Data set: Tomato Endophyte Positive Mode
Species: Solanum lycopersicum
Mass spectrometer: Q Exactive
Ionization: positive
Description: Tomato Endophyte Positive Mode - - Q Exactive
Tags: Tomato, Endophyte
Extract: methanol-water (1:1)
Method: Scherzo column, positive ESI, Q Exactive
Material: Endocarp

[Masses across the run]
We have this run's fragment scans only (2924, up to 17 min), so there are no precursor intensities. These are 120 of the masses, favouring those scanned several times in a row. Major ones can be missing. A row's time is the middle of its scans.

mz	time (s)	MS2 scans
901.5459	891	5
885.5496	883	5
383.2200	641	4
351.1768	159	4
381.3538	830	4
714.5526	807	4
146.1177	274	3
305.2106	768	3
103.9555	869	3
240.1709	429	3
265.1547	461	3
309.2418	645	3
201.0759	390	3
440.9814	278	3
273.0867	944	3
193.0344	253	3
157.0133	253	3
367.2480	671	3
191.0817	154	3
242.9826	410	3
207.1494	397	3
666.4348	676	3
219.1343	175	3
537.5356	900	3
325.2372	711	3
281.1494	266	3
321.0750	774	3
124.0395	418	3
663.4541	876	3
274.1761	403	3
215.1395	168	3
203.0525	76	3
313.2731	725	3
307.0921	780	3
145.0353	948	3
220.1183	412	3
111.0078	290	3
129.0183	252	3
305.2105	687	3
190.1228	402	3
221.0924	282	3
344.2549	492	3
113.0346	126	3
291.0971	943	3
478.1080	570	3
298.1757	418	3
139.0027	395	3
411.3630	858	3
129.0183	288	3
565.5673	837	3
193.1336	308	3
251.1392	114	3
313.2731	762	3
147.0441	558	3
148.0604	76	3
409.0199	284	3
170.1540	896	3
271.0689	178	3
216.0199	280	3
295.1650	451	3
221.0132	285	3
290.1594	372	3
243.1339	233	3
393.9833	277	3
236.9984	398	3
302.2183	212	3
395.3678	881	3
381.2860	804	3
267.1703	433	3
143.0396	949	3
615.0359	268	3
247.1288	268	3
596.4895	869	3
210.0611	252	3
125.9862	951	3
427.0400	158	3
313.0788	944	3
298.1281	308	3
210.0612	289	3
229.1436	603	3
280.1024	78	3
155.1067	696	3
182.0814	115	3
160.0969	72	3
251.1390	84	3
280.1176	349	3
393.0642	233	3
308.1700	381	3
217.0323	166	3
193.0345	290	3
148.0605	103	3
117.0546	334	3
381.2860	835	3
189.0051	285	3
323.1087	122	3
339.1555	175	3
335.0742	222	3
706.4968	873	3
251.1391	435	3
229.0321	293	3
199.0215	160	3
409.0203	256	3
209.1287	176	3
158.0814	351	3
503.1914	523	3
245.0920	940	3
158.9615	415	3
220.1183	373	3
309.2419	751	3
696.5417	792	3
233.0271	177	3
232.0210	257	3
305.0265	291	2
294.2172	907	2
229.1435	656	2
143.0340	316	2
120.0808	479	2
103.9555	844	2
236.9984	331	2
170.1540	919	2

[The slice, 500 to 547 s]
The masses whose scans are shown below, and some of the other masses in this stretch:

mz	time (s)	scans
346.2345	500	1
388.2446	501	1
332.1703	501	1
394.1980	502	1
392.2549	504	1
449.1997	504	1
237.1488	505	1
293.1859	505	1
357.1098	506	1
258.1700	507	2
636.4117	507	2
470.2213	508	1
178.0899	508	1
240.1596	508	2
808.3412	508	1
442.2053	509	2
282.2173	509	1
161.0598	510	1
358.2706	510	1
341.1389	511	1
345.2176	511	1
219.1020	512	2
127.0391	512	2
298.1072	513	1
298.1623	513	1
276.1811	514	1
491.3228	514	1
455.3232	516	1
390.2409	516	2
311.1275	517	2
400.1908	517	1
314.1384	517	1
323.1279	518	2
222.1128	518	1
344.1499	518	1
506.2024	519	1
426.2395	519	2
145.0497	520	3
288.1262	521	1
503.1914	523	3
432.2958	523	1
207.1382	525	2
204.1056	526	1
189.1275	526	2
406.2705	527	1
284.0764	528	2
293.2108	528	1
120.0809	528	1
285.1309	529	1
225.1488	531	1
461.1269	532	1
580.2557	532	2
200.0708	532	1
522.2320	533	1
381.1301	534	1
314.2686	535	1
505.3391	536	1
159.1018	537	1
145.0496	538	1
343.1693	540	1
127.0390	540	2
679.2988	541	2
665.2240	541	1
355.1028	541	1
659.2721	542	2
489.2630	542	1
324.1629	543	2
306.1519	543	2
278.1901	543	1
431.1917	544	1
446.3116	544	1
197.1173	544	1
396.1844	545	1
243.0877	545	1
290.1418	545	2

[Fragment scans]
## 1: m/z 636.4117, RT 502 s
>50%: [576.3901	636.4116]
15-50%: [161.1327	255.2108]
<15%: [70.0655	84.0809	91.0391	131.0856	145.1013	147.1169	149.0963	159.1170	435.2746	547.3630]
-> Ion C35H58NO9+, likely [M+H]+ of C35H57NO9; structure open. Likely class: Steroids and steroid derivatives.
Chance of each structure for C35H57NO9 [M+H]+: CC(=O)OC1CC(C)CNC12OC1CC3C4CCC5CC(OC6OC(CO)C(O)C(O)C6O)CCC5(C)C4CCC3(C)C1C2C (in silico) (18%) | other (82%)
Peak assignments: 636.4116: C35H58NO9+ (precursor) | 576.3901: C33H54NO7+ (C2H4O2 lost) | 547.3630: C32H51O7+ (C3H7NO2 lost) | 435.2746: C25H39O6+ | 255.2108: C19H27+ | 161.1327: C12H17+ | 159.1170: C12H15+ | 149.0963: C10H13O+ | 147.1169: C11H15+ | 145.1013: C11H13+ | 131.0856: C10H11+ | 91.0391: C3H7O3+ | 84.0809: C5H10N+ | 70.0655: C4H8N+

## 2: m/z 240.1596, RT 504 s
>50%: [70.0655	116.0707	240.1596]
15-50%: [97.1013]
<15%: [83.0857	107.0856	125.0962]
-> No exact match. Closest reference: 3-hydroxylauroyl proline, CCCCCCCCCC(O)CC(=O)N1CCCC1C(=O)O ([M+H-H2O]+ 296.2220), shifted by -56.0626 (-C4H8). Ion formula C13H22NO3+. The formula is firmer than the structure.
Peak assignments: 240.1596: C13H22NO3+ (precursor) | 125.0962: C8H13O+ | 116.0707: C5H10NO2+ | 107.0856: C8H11+ | 97.1013: C7H13+ | 83.0857: C6H11+ | 70.0655: C4H8N+

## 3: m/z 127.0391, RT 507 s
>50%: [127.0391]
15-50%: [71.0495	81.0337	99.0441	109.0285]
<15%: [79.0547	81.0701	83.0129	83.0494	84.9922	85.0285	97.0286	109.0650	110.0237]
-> Composition C6H7O3+; not identified further.
Peak assignments: 127.0391: C6H7O3+ (precursor) | 109.0285: C6H5O2+ (H2O lost) | 99.0441: C5H7O2+ (CO lost) | 97.0286: C5H5O2+ (CH2O lost) | 85.0285: C4H5O2+ (C2H2O lost) | 84.9922: C3HO3+ (C3H6 lost) | 83.0494: C5H7O+ (CO2 lost) | 83.0129: C4H3O2+ (C2H4O lost) | 81.0337: C5H5O+ (CH2O2 lost) | 71.0495: C4H7O+ (C2O2 lost)

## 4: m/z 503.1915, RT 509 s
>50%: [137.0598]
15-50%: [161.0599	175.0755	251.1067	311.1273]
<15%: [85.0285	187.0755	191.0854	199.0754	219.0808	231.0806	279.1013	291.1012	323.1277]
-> Dehydrodiconiferyl alcohol 4-O-beta-D-glucopyranoside, C26H32O11, [M+H-H2O]+, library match (level 2). SMILES COc1cc(C2Oc3c(OC)cc(C=CCO)cc3C2CO)ccc1OC1OC(CO)C(O)C(O)C1O Regioisomers cannot be ruled out by MS2.
Peak assignments: 323.1277: C20H19O4+ | 311.1273: C19H19O4+ | 291.1012: C19H15O3+ | 279.1013: C18H15O3+ | 251.1067: C17H15O2+ | 231.0806: C17H11O+ | 219.0808: C16H11O+ | 199.0754: C13H11O2+ | 191.0854: C15H11+ | 187.0755: C12H11O2+ | 175.0755: C11H11O2+ | 161.0599: C10H9O2+ | 137.0598: C8H9O2+ | 85.0285: C4H5O2+

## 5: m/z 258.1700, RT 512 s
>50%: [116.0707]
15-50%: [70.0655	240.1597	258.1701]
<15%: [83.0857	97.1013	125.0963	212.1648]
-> Level 3: related to the [M+H]+ ion of 3-hydroxyundecanoyl proline, CCCCCCCCC(O)CC(=O)N1CCCC1C(=O)O, with -C3H6 (-42.0470 Da). That gives C13H23NO4 ([M+H]+). Suggests C3H6 fewer (shorter chain).
Peak assignments: 258.1701: C13H24NO4+ (precursor) | 240.1597: C13H22NO3+ (H2O lost) | 212.1648: C12H22NO2+ (CH2O2 lost) | 125.0963: C8H13O+ | 116.0707: C5H10NO2+ | 97.1013: C7H13+ | 83.0857: C6H11+ | 70.0655: C4H8N+

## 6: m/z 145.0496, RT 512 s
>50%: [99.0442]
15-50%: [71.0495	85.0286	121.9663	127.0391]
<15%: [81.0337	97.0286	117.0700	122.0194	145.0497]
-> Composition C6H9O4+; not identified further.
Peak assignments: 145.0497: C6H9O4+ (precursor) | 127.0391: C6H7O3+ (H2O lost) | 99.0442: C5H7O2+ (CH2O2 lost) | 97.0286: C5H5O2+ (CH4O2 lost) | 85.0286: C4H5O2+ (C2H4O2 lost) | 81.0337: C5H5O+ (CH2O2 + H2O lost) | 71.0495: C4H7O+ (C2H2O3 lost)

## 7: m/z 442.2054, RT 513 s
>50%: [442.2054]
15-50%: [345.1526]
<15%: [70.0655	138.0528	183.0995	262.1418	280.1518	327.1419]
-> Ion C19H33NNaO9+, likely [M+Na]+ of C19H33NO9; structure open.
Peak assignments: 442.2054: C19H33NNaO9+ (precursor) | 345.1526: C14H26NaO8+ (C5H7NO lost) | 327.1419: C14H24NaO7+ | 280.1518: C13H23NNaO4+ | 262.1418: C13H21NNaO3+ | 183.0995: C8H16NaO3+ | 138.0528: C5H9NNaO2+

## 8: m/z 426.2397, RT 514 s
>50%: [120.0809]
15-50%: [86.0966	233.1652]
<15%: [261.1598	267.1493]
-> Ion C24H32N3O4+, likely [M+H]+ of C24H31N3O4; structure open.
Chance of each structure for C24H31N3O4 [M+H]+: Phe-Leu-Phe, CC(C)CC(NC(=O)C(N)Cc1ccccc1)C(=O)NC(Cc1ccccc1)C(=O)O (25%) | Leu-Phe-Phe, CC(C)CC(N)C(=O)NC(Cc1ccccc1)C(=O)NC(Cc1ccccc1)C(=O)O (14%) | Phe-Phe-Leu, CC(C)CC(NC(=O)C(Cc1ccccc1)NC(=O)C(N)Cc1ccccc1)C(=O)O (4%) | Phe-Ile-Phe, CCC(C)C(NC(=O)C(N)Cc1ccccc1)C(=O)NC(Cc1ccccc1)C(=O)O (3%) | other (54%)
Peak assignments: 267.1493: C17H19N2O+ | 261.1598: C15H21N2O2+ | 233.1652: C14H21N2O+ | 120.0809: C8H10N+ | 86.0966: C5H12N+

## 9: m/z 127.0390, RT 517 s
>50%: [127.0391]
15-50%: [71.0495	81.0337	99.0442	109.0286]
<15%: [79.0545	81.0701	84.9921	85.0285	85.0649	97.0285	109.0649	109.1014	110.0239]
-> Composition C6H7O3+; not identified further. Possibly formed in the source.
Peak assignments: 127.0391: C6H7O3+ (precursor) | 109.0286: C6H5O2+ (H2O lost) | 99.0442: C5H7O2+ (CO lost) | 97.0285: C5H5O2+ (CH2O lost) | 85.0285: C4H5O2+ (C2H2O lost) | 84.9921: C3HO3+ (C3H6 lost) | 81.0337: C5H5O+ (CH2O2 lost) | 71.0495: C4H7O+ (C2O2 lost)

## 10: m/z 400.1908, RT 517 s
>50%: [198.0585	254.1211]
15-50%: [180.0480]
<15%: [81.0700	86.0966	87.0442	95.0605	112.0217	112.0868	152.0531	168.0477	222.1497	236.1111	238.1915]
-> By mass alone: 112.0868 C5H10N3+, 95.0605 C5H7N2+, 87.0442 C4H7O2+, 86.0966 C5H12N+, 81.0700 C6H9+. Ranked ion formulas (unconfirmed): C18H30N3O5S+, score 0.39. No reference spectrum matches.

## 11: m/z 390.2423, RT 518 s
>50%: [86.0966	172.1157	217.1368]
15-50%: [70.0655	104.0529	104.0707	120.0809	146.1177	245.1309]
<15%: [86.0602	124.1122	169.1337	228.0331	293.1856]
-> Ion C18H36N3O4S+, likely [M+H]+ of C18H35N3O4S; structure open.
Peak assignments: 293.1856: C16H25N2O3+ | 245.1309: C11H21N2O2S+ | 217.1368: C10H21N2OS+ | 172.1157: C9H18NS+ | 169.1337: C9H17N2O+ | 146.1177: C7H16NO2+ | 124.1122: C8H14N+ | 120.0809: C8H10N+ | 104.0707: C4H10NO2+ | 104.0529: C4H10NS+ | 86.0966: C5H12N+ | 86.0602: C4H8NO+ | 70.0655: C4H8N+

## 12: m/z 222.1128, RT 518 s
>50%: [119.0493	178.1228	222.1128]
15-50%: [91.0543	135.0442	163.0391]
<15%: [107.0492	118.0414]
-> Composition C12H16NO3+; not identified further.
Peak assignments: 222.1128: C12H16NO3+ (precursor) | 178.1228: C11H16NO+ (CO2 lost) | 163.0391: C9H7O3+ (C3H9N lost) | 135.0442: C8H7O2+ (C4H9NO lost) | 119.0493: C8H7O+ | 118.0414: C8H6O+• | 107.0492: C7H7O+ | 91.0543: C7H7+

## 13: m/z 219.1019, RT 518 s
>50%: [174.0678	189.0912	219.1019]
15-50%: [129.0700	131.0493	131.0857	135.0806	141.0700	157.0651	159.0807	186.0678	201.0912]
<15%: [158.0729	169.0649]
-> Composition C13H15O3+; not identified further.
Peak assignments: 219.1019: C13H15O3+ (precursor) | 201.0912: C13H13O2+ (H2O lost) | 189.0912: C12H13O2+ (CH2O lost) | 186.0678: C12H10O2+• | 174.0678: C11H10O2+• | 169.0649: C12H9O+ | 159.0807: C11H11O+ (C2H4O2 lost) | 158.0729: C11H10O+• | 157.0651: C11H9O+ (C2H6O2 lost) | 141.0700: C11H9+ (C2H6O3 lost) | 135.0806: C9H11O+ (C4H4O2 lost) | 131.0857: C10H11+ (C3H4O3 lost) | 131.0493: C9H7O+ (C4H8O2 lost) | 129.0700: C10H9+ (C3H6O3 lost)

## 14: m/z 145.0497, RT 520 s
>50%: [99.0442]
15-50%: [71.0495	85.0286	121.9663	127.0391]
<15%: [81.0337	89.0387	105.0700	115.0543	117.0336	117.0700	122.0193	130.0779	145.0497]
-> Composition C6H9O4+; not identified further.
Peak assignments: 145.0497: C6H9O4+ (precursor) | 127.0391: C6H7O3+ (H2O lost) | 99.0442: C5H7O2+ (CH2O2 lost) | 85.0286: C4H5O2+ (C2H4O2 lost) | 81.0337: C5H5O+ (CH2O2 + H2O lost) | 71.0495: C4H7O+ (C2H2O3 lost)

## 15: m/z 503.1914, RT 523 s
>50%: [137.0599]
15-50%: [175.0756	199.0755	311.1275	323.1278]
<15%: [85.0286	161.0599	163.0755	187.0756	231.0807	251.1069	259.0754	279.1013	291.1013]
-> Composition C26H31O10+; not identified further.
Peak assignments: 323.1278: C20H19O4+ | 311.1275: C19H19O4+ | 291.1013: C19H15O3+ | 279.1013: C18H15O3+ | 259.0754: C18H11O2+ | 251.1069: C17H15O2+ | 231.0807: C17H11O+ | 199.0755: C13H11O2+ | 187.0756: C12H11O2+ | 175.0756: C11H11O2+ | 163.0755: C10H11O2+ | 161.0599: C10H9O2+ | 137.0599: C8H9O2+ | 85.0286: C4H5O2+

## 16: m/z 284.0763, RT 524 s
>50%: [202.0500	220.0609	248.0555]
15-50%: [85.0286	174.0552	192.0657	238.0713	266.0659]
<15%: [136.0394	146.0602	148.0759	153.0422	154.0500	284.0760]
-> Ion C12H14NO7+, likely [M+H]+ of C12H13NO7; structure open. Likely class: Carboxylic acids and derivatives.
Chance of each structure for C12H13NO7 [M+H]+: O=C(O)CCC(Nc1cc(C(=O)O)ccc1O)C(=O)O (21%) | O=C(O)CCC(Nc1c(O)cccc1C(=O)O)C(=O)O (4%) | other (75%)
Peak assignments: 284.0760: C12H14NO7+ (precursor) | 266.0659: C12H12NO6+ (H2O lost) | 248.0555: C12H10NO5+ (2 H2O lost) | 238.0713: C11H12NO5+ (CH2O2 lost) | 220.0609: C11H10NO4+ (CH2O2 + H2O lost) | 202.0500: C11H8NO3+ | 192.0657: C10H10NO3+ (C2H4O4 lost) | 174.0552: C10H8NO2+ | 154.0500: C7H8NO3+ | 148.0759: C9H10NO+ | 146.0602: C9H8NO+ | 136.0394: C7H6NO2+ | 85.0286: C4H5O2+

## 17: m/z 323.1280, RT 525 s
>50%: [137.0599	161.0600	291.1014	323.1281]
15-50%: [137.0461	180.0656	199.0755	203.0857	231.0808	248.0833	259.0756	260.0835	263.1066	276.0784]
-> Composition C20H19O4+; not identified further.
Peak assignments: 323.1281: C20H19O4+ (precursor) | 291.1014: C19H15O3+ (CH4O lost) | 276.0784: C18H12O3+• | 263.1066: C18H15O2+ (C2H4O2 lost) | 260.0835: C18H12O2+• | 259.0756: C18H11O2+ | 248.0833: C17H12O2+• | 231.0808: C17H11O+ (C3H8O3 lost) | 203.0857: C16H11+ | 199.0755: C13H11O2+ | 161.0600: C10H9O2+ | 137.0599: C8H9O2+

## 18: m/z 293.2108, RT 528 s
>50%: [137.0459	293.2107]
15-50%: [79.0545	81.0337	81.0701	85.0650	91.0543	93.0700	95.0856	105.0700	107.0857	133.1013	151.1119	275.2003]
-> Neutral losses: H2O to 275.2003. By mass alone: 151.1119 C10H15O+, 133.1013 C10H13+, 107.0857 C8H11+, 105.0700 C8H9+, 95.0856 C7H11+, 93.0700 C7H9+, 91.0543 C7H7+, 85.0650 C5H9O+, 81.0701 C6H9+, 81.0337 C5H5O+, 79.0545 C6H7+. Often a marker: 91.0543 (benzyl or tropylium); isomers are possible. No confident formula. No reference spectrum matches.

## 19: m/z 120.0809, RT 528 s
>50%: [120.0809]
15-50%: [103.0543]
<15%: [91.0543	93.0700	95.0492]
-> Composition C8H10N+; not identified further.
Peak assignments: 120.0809: C8H10N+ (precursor) | 103.0543: C8H7+ (NH3 lost) | 93.0700: C7H9+ (HCN lost) | 91.0543: C7H7+ (CH3N lost)

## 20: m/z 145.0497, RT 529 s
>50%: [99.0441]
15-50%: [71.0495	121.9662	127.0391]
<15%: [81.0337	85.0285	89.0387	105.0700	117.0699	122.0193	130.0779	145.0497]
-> Composition C6H9O4+; not identified further.
Peak assignments: 145.0497: C6H9O4+ (precursor) | 127.0391: C6H7O3+ (H2O lost) | 99.0441: C5H7O2+ (CH2O2 lost) | 85.0285: C4H5O2+ (C2H4O2 lost) | 81.0337: C5H5O+ (CH2O2 + H2O lost) | 71.0495: C4H7O+ (C2H2O3 lost)

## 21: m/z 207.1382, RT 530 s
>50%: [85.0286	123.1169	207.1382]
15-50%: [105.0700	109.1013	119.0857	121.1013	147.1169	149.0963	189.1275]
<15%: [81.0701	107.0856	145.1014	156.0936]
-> Composition C13H19O2+; not identified further.
Peak assignments: 207.1382: C13H19O2+ (precursor) | 189.1275: C13H17O+ (H2O lost) | 156.0936: C12H12+• | 149.0963: C10H13O+ (C3H6O lost) | 147.1169: C11H15+ (C2H4O2 lost) | 145.1014: C11H13+ (C2H6O2 lost) | 123.1169: C9H15+ (C4H4O2 lost) | 121.1013: C9H13+ (C4H6O2 lost) | 119.0857: C9H11+ (C4H8O2 lost) | 109.1013: C8H13+ (C5H6O2 lost) | 107.0856: C8H11+ | 105.0700: C8H9+ | 85.0286: C4H5O2+ | 81.0701: C6H9+

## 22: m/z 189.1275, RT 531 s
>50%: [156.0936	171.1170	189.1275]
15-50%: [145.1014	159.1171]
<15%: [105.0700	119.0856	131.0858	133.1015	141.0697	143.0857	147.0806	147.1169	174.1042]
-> Composition C13H17O+; not identified further.
Peak assignments: 189.1275: C13H17O+ (precursor) | 171.1170: C13H15+ (H2O lost) | 159.1171: C12H15+ (CH2O lost) | 156.0936: C12H12+• | 147.1169: C11H15+ (C2H2O lost) | 147.0806: C10H11O+ (C3H6 lost) | 145.1014: C11H13+ (C2H4O lost) | 143.0857: C11H11+ (C2H6O lost) | 141.0697: C11H9+ | 133.1015: C10H13+ (C3H4O lost) | 131.0858: C10H11+ (C3H6O lost) | 119.0856: C9H11+ (C4H6O lost) | 105.0700: C8H9+ (C5H8O lost)

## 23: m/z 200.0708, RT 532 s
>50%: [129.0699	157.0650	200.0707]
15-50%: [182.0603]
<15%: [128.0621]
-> Composition C12H10NO2+; not identified further.
Peak assignments: 200.0707: C12H10NO2+ (precursor) | 182.0603: C12H8NO+ (H2O lost) | 157.0650: C11H9O+ (HNCO lost) | 129.0699: C10H9+ (C2HNO2 lost)

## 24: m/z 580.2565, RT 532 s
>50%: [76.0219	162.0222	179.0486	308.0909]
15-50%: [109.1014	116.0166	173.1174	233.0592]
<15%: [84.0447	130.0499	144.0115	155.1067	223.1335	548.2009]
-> By mass alone: 173.1174 C9H17O3+, 155.1067 C9H15O2+, 130.0499 C5H8NO3+, 109.1014 C8H13+, 84.0447 C4H6NO+. Ranked ion formulas (unconfirmed): C29H42NO9S+, score 0.15. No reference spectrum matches.

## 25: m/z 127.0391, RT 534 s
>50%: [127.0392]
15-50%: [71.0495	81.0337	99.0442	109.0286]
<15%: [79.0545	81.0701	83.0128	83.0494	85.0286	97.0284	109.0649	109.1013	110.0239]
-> Composition C6H7O3+; not identified further.
Peak assignments: 127.0392: C6H7O3+ (precursor) | 109.0286: C6H5O2+ (H2O lost) | 99.0442: C5H7O2+ (CO lost) | 97.0284: C5H5O2+ (CH2O lost) | 85.0286: C4H5O2+ (C2H2O lost) | 83.0494: C5H7O+ (CO2 lost) | 83.0128: C4H3O2+ (C2H4O lost) | 81.0337: C5H5O+ (CH2O2 lost) | 71.0495: C4H7O+ (C2O2 lost)

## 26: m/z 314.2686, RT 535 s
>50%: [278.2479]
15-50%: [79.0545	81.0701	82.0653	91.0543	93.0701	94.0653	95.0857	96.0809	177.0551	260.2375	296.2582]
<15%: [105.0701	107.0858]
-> Tentatively the lipid SPB 18:2;O3 (C18H35NO3, [M+H]+).
Peak assignments: 296.2582: C18H34NO2+ (H2O lost) | 278.2479: C18H32NO+ (2 H2O lost) | 260.2375: C18H30N+ (3 H2O lost) | 107.0858: C8H11+ | 105.0701: C8H9+ | 96.0809: C6H10N+ | 95.0857: C7H11+ | 94.0653: C6H8N+ | 93.0701: C7H9+ | 91.0543: C7H7+ | 82.0653: C5H8N+ | 81.0701: C6H9+ | 79.0545: C6H7+

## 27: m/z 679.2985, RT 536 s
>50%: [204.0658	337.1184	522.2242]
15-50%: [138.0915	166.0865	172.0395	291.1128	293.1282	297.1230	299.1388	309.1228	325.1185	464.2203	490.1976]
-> [M+H]+ of C35H42N4O10; best candidate, uncertain: Hv-NCC-1, COC(=O)C1C(=O)c2c([nH]c(Cc3[nH]c(C=O)c(C)c3CCO)c2C)C1c1[nH]c(CC2NC(=O)C(C(O)CO)=C2C)c(C)c1CCC(=O)O. Likely class: Tetrapyrroles and derivatives.
Chance of each structure for C35H42N4O10 [M+H]+: Hv-NCC-1, COC(=O)C1C(=O)c2c([nH]c(Cc3[nH]c(C=O)c(C)c3CCO)c2C)C1c1[nH]c(CC2NC(=O)C(C(O)CO)=C2C)c(C)c1CCC(=O)O (58%) | other (42%)
Peak assignments: 522.2242: C28H32N3O7+ | 490.1976: C27H28N3O6+ | 337.1184: C19H17N2O4+ | 325.1185: C18H17N2O4+ | 309.1228: C18H17N2O3+ | 299.1388: C17H19N2O3+ | 297.1230: C17H17N2O3+ | 293.1282: C18H17N2O2+ | 291.1128: C18H15N2O2+ | 204.0658: C11H10NO3+ | 172.0395: C10H6NO2+ | 166.0865: C9H12NO2+ | 138.0915: C8H12NO+

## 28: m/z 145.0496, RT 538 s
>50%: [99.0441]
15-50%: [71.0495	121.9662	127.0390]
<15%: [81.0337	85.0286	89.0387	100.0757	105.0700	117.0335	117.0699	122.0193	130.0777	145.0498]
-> Composition C6H9O4+; not identified further.
Peak assignments: 145.0498: C6H9O4+ (precursor) | 127.0390: C6H7O3+ (H2O lost) | 99.0441: C5H7O2+ (CH2O2 lost) | 85.0286: C4H5O2+ (C2H4O2 lost) | 81.0337: C5H5O+ (CH2O2 + H2O lost) | 71.0495: C4H7O+ (C2H2O3 lost)

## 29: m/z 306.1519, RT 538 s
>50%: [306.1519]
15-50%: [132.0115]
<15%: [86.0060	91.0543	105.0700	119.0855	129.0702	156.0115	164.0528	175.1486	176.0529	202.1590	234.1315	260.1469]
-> Composition C17H24NO2S+; not identified further. Another ion of the same compound would help confirm this.
Peak assignments: 306.1519: C17H24NO2S+ (precursor) | 260.1469: C16H22NS+ (CH2O2 lost) | 234.1315: C14H20NS+ (C3H4O2 lost) | 202.1590: C14H20N+ | 176.0529: C10H10NS+ | 175.1486: C13H19+ | 164.0528: C9H10NS+ | 156.0115: C6H6NO2S+ | 132.0115: C4H6NO2S+ | 129.0702: C10H9+ | 119.0855: C9H11+ | 105.0700: C8H9+ | 91.0543: C7H7+ | 86.0060: C3H4NS+

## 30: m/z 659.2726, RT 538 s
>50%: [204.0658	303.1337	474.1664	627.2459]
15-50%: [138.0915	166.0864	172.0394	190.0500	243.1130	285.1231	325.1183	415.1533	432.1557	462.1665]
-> Level 3: related to the [M+H]+ ion of Ep-PxB-6, C=CC1=C(C)C(=Cc2[nH]c(C3c4[nH]c(Cc5[nH]c(C=O)c(C)c5CCO)c(C)c4C(=O)C3C(=O)OC)c(CCC(=O)O)c2C)NC1=O, with +O (+15.9949 Da). So [M+H]+ of C35H38N4O9. Reads as an extra oxygen (hydroxylated or oxidized form). Treat the relationship as a lead only.
Peak assignments: 627.2459: C34H35N4O8+ (CH4O lost) | 474.1664: C26H24N3O6+ | 462.1665: C25H24N3O6+ | 432.1557: C24H22N3O5+ | 415.1533: C26H23O5+ | 325.1183: C18H17N2O4+ | 303.1337: C16H19N2O4+ | 285.1231: C16H17N2O3+ | 243.1130: C14H15N2O2+ | 204.0658: C11H10NO3+ | 190.0500: C10H8NO3+ | 172.0394: C10H6NO2+ | 166.0864: C9H12NO2+ | 138.0915: C8H12NO+

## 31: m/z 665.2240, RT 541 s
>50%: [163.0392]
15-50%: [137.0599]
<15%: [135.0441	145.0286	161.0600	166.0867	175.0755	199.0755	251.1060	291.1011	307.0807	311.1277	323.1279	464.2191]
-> Ion formula probably C35H37O13+.
Peak assignments: 323.1279: C20H19O4+ | 311.1277: C19H19O4+ | 307.0807: C15H15O7+ | 291.1011: C19H15O3+ | 251.1060: C17H15O2+ | 175.0755: C11H11O2+ | 163.0392: C9H7O3+ | 161.0600: C10H9O2+ | 145.0286: C9H5O2+ | 137.0599: C8H9O2+ | 135.0441: C8H7O2+

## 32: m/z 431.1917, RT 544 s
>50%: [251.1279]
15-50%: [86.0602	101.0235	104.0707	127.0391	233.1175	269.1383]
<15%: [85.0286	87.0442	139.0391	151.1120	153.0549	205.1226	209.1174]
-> Ion C20H31O10+, likely [M+H]+ of C20H30O10; structure open.
Peak assignments: 269.1383: C14H21O5+ | 251.1279: C14H19O4+ | 233.1175: C14H17O3+ | 209.1174: C12H17O3+ | 205.1226: C13H17O2+ | 153.0549: C8H9O3+ | 151.1120: C10H15O+ | 139.0391: C7H7O3+ | 127.0391: C6H7O3+ | 101.0235: C4H5O3+ | 87.0442: C4H7O2+ | 85.0286: C4H5O2+

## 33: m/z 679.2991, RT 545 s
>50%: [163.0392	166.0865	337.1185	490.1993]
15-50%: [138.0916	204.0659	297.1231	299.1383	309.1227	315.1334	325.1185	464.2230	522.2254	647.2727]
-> [M+H]+ of C35H42N4O10; best candidate, uncertain: Hv-NCC-1, COC(=O)C1C(=O)c2c([nH]c(Cc3[nH]c(C=O)c(C)c3CCO)c2C)C1c1[nH]c(CC2NC(=O)C(C(O)CO)=C2C)c(C)c1CCC(=O)O. Likely class: Tetrapyrroles and derivatives.
Chance of each structure for C35H42N4O10 [M+H]+: Hv-NCC-1, COC(=O)C1C(=O)c2c([nH]c(Cc3[nH]c(C=O)c(C)c3CCO)c2C)C1c1[nH]c(CC2NC(=O)C(C(O)CO)=C2C)c(C)c1CCC(=O)O (58%) | other (42%)
Peak assignments: 647.2727: C34H39N4O9+ (CH4O lost) | 337.1185: C19H17N2O4+ | 325.1185: C18H17N2O4+ | 315.1334: C17H19N2O4+ | 309.1227: C18H17N2O3+ | 299.1383: C17H19N2O3+ | 297.1231: C17H17N2O3+ | 204.0659: C11H10NO3+ | 166.0865: C9H12NO2+ | 163.0392: C9H7O3+ | 138.0916: C8H12NO+

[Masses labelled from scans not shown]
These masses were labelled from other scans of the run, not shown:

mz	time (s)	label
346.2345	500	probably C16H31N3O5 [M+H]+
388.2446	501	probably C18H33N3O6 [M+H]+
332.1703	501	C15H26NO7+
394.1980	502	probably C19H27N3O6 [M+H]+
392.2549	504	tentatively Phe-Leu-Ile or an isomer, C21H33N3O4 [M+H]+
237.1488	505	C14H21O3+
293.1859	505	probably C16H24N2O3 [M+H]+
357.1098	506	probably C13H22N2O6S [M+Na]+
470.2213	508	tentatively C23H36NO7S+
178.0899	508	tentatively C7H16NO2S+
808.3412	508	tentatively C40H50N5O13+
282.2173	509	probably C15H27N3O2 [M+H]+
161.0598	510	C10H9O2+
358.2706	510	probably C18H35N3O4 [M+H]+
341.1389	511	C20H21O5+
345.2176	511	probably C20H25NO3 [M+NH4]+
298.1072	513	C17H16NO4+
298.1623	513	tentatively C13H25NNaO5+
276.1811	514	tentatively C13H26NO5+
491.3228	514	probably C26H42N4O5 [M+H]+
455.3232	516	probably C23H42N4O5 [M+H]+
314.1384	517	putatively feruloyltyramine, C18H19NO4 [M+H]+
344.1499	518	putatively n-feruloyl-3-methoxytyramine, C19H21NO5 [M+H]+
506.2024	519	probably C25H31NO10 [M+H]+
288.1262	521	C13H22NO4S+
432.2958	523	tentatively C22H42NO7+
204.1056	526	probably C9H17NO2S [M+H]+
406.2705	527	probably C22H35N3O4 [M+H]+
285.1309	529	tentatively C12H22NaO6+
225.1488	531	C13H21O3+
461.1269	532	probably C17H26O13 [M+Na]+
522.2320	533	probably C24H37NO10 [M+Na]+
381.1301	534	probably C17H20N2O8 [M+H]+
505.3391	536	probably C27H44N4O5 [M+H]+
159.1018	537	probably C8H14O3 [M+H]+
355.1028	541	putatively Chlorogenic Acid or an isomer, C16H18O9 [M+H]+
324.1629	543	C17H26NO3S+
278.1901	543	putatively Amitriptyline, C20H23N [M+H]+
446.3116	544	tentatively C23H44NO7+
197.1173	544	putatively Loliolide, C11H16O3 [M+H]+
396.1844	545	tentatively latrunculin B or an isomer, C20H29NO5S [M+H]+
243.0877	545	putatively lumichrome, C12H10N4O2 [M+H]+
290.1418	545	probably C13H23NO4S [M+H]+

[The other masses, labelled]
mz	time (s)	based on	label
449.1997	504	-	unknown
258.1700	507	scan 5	probably C13H23NO4 [M+H]+
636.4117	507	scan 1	probably C35H57NO9 [M+H]+
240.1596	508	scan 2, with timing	probably [M+H-H2O]+ of the molecule that gives 258.1700 (C13H23NO4)
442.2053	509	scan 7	probably C19H33NO9 [M+Na]+
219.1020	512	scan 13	C13H15O3+
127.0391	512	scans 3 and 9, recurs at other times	C6H7O3+ (perhaps background, or a peak's tail)
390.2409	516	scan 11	probably C18H35N3O4S [M+H]+
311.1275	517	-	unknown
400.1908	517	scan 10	unknown
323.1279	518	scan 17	C20H19O4+
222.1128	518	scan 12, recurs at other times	C12H16NO3+ (perhaps background, or a peak's tail)
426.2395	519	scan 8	probably C24H31N3O4 [M+H]+
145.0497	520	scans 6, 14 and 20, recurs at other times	C6H9O4+ (perhaps background, or a peak's tail)
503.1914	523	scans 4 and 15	putatively Dehydrodiconiferyl alcohol 4-O-beta-D-glucopyranoside or an isomer, C26H32O11 [M+H-H2O]+
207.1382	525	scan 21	C13H19O2+
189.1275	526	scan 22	C13H17O+
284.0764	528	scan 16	probably C12H13NO7 [M+H]+
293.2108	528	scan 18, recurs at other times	unknown (perhaps background, or a peak's tail)
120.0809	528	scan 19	C8H10N+
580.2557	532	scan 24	unknown
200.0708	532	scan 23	C12H10NO2+
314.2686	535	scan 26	tentatively SPB 18:2;O3, C18H35NO3 [M+H]+
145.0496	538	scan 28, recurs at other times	C6H9O4+ (perhaps background, or a peak's tail)
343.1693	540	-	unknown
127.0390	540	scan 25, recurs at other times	C6H7O3+ (perhaps background, or a peak's tail)
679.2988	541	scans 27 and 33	tentatively Hv-NCC-1, C35H42N4O10 [M+H]+
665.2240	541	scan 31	tentatively C35H37O13+
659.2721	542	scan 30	probably C35H38N4O9 [M+H]+
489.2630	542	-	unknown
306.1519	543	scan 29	probably C17H24NO2S+
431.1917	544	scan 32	probably C20H30O10 [M+H]+

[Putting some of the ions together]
- At 507 s, 2 masses probably come from one molecule, C13H23NO4: 258.1700 [M+H]+ and 240.1596 [M+H-H2O]+.